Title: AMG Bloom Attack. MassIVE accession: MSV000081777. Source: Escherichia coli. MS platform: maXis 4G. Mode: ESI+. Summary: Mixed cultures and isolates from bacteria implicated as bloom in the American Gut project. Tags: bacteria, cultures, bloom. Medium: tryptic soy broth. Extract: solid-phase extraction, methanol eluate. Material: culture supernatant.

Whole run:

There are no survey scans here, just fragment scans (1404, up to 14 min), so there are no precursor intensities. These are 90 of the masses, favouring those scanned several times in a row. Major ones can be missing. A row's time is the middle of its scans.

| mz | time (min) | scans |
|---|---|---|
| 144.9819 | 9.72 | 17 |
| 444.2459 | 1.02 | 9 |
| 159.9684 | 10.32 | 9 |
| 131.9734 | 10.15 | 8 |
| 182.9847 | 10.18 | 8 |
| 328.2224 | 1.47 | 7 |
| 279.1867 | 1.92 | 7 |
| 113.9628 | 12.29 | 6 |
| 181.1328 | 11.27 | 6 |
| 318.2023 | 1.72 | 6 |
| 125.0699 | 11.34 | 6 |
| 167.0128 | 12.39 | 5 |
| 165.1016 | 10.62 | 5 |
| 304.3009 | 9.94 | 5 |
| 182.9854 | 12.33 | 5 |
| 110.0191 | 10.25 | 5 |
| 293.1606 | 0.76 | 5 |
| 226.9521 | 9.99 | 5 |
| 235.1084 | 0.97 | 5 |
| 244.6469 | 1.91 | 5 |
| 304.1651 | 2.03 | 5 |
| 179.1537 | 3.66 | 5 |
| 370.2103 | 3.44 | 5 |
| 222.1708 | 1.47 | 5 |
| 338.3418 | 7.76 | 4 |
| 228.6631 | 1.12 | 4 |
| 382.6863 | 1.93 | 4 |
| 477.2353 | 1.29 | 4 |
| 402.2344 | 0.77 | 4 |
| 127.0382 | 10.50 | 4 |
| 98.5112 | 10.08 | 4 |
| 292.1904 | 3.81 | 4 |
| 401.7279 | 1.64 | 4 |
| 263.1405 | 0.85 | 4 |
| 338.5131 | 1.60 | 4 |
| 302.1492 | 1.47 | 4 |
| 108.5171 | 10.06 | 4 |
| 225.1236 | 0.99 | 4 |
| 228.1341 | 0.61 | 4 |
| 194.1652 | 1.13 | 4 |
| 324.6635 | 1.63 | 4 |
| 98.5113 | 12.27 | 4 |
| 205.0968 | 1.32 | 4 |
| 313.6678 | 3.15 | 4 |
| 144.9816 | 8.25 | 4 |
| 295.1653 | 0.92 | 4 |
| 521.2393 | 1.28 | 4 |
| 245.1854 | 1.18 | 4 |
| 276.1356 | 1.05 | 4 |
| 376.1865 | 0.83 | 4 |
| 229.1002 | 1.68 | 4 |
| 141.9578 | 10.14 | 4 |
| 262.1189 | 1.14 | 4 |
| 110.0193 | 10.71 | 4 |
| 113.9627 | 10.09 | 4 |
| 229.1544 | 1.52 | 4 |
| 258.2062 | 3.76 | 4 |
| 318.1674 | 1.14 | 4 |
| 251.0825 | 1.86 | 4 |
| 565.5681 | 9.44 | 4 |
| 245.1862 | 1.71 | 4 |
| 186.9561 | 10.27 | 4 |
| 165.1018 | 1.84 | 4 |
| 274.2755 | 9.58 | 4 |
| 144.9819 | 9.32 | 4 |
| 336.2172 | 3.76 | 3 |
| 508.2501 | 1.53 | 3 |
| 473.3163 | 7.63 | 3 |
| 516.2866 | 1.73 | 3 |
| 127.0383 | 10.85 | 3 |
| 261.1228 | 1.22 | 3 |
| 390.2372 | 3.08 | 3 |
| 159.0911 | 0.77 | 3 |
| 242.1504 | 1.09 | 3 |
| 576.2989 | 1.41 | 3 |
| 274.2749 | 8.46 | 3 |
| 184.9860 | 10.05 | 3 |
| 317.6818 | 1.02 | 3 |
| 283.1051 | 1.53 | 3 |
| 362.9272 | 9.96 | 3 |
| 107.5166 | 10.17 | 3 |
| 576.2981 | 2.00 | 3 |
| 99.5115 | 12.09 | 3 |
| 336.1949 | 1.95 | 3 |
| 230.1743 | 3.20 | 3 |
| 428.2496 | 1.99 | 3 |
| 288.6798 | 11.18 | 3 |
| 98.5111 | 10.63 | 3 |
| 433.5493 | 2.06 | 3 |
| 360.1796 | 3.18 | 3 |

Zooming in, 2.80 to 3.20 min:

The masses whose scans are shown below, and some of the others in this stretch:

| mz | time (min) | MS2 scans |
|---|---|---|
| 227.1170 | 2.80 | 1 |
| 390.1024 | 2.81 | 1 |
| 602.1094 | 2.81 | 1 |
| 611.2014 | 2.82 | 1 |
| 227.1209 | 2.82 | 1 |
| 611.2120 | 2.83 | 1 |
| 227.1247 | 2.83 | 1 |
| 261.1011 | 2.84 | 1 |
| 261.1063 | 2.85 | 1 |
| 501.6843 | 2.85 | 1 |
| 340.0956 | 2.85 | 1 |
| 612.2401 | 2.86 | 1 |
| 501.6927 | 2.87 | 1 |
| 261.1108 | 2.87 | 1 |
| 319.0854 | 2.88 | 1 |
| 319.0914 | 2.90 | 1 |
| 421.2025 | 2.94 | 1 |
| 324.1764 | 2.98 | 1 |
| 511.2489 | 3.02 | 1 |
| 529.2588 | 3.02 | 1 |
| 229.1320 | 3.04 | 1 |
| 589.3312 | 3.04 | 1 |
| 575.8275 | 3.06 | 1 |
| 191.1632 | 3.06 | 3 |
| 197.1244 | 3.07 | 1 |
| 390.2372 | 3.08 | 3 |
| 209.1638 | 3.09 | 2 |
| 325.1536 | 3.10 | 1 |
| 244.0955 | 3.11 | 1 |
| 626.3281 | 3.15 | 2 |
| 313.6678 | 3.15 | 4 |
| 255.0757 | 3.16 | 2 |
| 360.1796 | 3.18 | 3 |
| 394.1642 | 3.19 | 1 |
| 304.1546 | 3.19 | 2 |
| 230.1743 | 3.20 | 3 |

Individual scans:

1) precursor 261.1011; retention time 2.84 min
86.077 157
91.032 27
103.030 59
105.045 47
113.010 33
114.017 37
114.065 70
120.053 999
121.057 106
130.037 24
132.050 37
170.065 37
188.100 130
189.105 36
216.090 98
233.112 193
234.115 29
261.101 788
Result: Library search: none. Ranked ion formulas (unconfirmed): C9H17N4O3S+ 0.13.

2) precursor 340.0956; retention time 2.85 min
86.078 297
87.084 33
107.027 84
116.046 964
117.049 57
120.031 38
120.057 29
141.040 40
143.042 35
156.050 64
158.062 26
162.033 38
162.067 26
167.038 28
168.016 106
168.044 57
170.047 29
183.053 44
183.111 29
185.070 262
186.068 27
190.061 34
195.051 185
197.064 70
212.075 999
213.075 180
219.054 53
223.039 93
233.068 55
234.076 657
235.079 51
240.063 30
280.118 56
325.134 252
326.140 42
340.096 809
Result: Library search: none. Ranked ion formulas (unconfirmed): C14H18N3O5S+ 0.40.

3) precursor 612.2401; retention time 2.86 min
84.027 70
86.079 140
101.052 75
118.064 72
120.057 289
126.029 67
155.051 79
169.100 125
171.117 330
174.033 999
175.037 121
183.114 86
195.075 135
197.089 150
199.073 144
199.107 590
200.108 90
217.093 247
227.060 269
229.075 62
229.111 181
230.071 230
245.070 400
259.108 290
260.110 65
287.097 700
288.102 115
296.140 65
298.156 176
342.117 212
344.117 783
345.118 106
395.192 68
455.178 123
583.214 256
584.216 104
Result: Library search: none. Ranked ion formulas (unconfirmed): C25H43NO14P+ 0.09. Small ions: 171.117 C13H15+.

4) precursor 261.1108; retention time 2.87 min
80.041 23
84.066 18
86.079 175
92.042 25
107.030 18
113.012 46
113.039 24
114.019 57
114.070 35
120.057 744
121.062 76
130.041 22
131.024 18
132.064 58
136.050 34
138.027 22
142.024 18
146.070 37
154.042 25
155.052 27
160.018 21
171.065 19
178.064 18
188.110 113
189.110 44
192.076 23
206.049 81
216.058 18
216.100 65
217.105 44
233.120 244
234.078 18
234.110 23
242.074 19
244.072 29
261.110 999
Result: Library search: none. No formula scored well. Small ions: 114.019 C4H4NO3+.

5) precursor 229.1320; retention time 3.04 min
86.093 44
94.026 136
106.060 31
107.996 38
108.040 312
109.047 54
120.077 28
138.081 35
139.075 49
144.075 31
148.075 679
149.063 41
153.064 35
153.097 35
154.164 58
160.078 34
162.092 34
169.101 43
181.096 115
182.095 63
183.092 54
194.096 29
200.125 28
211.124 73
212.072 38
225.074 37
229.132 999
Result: Tentative composition C14H17N2O+. This scan alone may not settle the call. Estimated probability 0.82.

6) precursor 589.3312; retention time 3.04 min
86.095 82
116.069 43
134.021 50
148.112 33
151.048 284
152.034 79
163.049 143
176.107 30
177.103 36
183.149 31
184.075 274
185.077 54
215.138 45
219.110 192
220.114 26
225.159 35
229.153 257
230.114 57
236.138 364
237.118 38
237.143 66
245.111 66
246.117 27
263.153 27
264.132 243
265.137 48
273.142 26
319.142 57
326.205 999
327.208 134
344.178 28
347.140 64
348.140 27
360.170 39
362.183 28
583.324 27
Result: Fragments: 326.205 C16H28N3O4+, 264.132 C13H18N3O3+, 236.138 C12H18N3O2+, 229.153 C11H21N2O3+, 184.075 C12H10NO+, 151.048 C7H7N2O2+. Likely formula C29H44N6O7 ([M+H]+, ion C29H45N6O7+). Estimated probability 0.93.

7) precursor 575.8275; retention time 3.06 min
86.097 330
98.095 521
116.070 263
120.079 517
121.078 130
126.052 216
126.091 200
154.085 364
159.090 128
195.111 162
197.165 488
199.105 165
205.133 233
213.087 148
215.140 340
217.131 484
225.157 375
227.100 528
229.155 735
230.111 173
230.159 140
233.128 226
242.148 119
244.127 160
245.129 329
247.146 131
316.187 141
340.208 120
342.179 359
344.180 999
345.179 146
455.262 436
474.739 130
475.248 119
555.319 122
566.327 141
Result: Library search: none. No formula scored well. Small ions: 116.070 C5H10NO2+, 98.095 C6H12N+, 86.097 C5H12N+. Possible markers: 86.097 (leucine or isoleucine immonium).

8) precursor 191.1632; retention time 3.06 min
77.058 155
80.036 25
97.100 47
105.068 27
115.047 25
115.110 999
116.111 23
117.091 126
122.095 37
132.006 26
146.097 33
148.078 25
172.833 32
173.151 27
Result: Fragment formulas: 117.091 C6H13O2+, 115.110 C7H15O+, 97.100 C7H13+, 77.058 C3H9O2+. Likely formula C10H22O3 ([M+H]+, ion C10H23O3+). Estimated probability 0.85.

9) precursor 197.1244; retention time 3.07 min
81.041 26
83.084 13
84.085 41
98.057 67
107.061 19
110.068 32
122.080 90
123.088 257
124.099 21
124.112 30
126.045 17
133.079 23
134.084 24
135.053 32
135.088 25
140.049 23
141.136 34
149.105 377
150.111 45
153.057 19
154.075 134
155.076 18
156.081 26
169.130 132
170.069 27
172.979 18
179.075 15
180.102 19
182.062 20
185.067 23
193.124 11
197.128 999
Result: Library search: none. No formula scored well. Precursor loses CO to 169.130. Small ions: 124.112 C8H14N+, 122.080 C4H12NO3+.

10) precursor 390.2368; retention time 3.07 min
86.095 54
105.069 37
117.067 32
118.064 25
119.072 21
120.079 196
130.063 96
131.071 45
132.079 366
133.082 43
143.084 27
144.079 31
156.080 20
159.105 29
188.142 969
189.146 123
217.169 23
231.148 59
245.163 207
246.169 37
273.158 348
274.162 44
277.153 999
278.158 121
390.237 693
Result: Fragments: 277.153 C15H21N2O3+, 188.142 C13H18N+. Tentative composition C21H32N3O4+. Estimated probability 0.78.

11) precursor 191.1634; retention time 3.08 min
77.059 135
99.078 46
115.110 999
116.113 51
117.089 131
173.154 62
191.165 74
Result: Fragments: 115.110 C7H15O+, 77.059 C3H9O2+. Likely formula C10H22O3 ([M+H]+, ion C10H23O3+). Estimated probability 0.98. Class: Organooxygen compounds.
Candidates for C10H22O3 [M+H]+, with the chance of each:
0.30 1-(1-butoxypropan-2-yloxy)propan-2-ol, CCCCOCC(C)OCC(C)O
0.70 not listed

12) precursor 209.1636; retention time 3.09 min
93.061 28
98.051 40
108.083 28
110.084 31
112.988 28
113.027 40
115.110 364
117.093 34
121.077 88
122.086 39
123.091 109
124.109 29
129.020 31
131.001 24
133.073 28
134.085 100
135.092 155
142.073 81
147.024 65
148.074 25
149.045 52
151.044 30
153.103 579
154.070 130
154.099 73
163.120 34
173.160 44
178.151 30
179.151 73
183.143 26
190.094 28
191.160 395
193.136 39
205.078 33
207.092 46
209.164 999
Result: Likely formula C12H20N2O ([M+H]+, ion C12H21N2O+). This scan alone may not settle the call. Estimated probability 0.81.
Candidates for C12H20N2O [M+H]+, with the chance of each:
0.08 Cc1cc(N(C)CC(C)C)c(CO)cn1
0.03 [4-[butyl(methyl)amino]-6-methyl-3-pyridinyl]methanol, CCCCN(C)c1cc(C)ncc1CO
0.89 not listed

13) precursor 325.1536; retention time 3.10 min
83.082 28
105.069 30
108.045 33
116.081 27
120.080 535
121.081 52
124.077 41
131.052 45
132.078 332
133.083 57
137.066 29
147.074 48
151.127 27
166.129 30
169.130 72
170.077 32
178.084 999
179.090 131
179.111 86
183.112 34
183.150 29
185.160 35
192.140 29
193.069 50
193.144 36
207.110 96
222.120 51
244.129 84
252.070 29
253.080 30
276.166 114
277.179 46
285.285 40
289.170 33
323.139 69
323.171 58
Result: Likely formula C19H20N2O3 ([M+H]+, ion C19H21N2O3+). This scan alone may not settle the call. Estimated probability 0.77.

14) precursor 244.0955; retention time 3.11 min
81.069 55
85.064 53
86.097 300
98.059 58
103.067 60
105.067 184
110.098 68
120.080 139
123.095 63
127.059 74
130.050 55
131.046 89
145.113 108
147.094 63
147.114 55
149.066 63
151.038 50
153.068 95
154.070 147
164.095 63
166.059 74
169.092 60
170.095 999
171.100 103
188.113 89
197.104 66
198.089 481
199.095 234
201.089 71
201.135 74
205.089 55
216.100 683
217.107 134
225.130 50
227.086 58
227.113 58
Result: Assigned product ions: 216.100 C13H14NO2+, 201.089 C13H13O2+, 198.089 C13H12NO+, 170.095 C12H12N+, 153.068 C12H9+, 120.080 C8H10N+. Tentative composition C14H14NO3+. Estimated probability 0.59.

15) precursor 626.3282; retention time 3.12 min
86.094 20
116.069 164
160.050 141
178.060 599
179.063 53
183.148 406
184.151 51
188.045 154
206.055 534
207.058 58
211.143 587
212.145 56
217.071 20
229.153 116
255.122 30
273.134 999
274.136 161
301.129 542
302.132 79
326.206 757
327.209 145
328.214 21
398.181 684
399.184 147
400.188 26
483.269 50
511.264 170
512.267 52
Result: Assigned ions: 398.181 C20H24N5O4+, 211.143 C11H19N2O2+, 206.055 C9H8N3O3+, 178.060 C8H8N3O2+. Likely formula C31H43N7O7 ([M+H]+, ion C31H44N7O7+). Estimated probability 0.96. Class: Carboxylic acids and derivatives.

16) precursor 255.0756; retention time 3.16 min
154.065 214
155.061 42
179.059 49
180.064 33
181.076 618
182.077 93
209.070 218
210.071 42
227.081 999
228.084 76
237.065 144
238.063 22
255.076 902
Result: Peaks explained: 237.065 C14H9N2O2+, 227.081 C13H11N2O2+, 209.070 C13H9N2O+, 181.076 C12H9N2+, 179.059 C12H7N2+, 154.065 C11H8N+. Level 3: related to the [M+H]+ ion of 11-Hydroxycanthin-6-one, O=c1cccc2c1c1cc[nH]c3ccc(=O)n2c31, with +H2O (+18.0106 Da). Ion formula C14H11N2O3+. Likely change: water added: a hydrated form, or a less dehydrated ion of the same compound. Treat the relationship as a lead only.

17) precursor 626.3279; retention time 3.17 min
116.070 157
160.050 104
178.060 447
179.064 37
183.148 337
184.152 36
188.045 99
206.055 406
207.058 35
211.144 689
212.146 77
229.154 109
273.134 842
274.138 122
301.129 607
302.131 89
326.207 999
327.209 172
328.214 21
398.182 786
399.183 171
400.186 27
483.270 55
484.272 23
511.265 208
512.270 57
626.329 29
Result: Likely formula C31H43N7O7 ([M+H]+, ion C31H44N7O7+). Estimated probability 0.96. Class: Carboxylic acids and derivatives.

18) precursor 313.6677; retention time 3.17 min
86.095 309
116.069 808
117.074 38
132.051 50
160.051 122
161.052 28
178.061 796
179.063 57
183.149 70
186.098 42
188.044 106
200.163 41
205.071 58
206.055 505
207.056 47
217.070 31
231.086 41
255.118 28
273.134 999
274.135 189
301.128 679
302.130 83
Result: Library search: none. No formula scored well. Small ions: 86.095 C5H12N+. Possible markers: 86.095 (leucine or isoleucine immonium).

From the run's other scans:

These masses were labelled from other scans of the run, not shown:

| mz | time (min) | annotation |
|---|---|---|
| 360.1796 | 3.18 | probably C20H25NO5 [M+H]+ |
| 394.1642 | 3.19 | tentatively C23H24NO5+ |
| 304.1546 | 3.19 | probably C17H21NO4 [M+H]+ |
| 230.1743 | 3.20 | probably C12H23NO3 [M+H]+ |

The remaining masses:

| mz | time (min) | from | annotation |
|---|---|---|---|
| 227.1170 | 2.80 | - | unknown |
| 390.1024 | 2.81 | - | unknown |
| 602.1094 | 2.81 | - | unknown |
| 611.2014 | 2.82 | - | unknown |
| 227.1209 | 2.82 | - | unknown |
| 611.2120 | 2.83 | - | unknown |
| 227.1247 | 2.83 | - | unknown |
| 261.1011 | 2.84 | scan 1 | unknown |
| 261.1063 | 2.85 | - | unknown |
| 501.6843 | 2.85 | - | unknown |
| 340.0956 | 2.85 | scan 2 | unknown |
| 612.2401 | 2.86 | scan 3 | unknown |
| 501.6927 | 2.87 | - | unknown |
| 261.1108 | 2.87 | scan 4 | unknown |
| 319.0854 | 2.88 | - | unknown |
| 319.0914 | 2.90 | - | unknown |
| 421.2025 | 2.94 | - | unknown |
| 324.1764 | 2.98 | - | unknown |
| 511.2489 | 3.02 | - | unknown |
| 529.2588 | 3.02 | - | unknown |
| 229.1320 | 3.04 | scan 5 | tentatively C14H17N2O+ |
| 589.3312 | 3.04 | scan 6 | probably C29H44N6O7 [M+H]+ |
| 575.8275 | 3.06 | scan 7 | unknown |
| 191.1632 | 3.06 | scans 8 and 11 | probably C10H22O3 [M+H]+ |
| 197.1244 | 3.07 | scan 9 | unknown |
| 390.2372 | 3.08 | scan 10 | tentatively C21H32N3O4+ |
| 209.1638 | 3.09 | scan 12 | probably C12H20N2O [M+H]+ |
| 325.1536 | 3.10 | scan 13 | probably C19H20N2O3 [M+H]+ |
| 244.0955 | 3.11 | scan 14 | tentatively C14H14NO3+ |
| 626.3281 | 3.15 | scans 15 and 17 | probably C31H43N7O7 [M+H]+ |
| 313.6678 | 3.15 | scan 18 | unknown |
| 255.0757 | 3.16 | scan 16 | C14H11N2O3+ |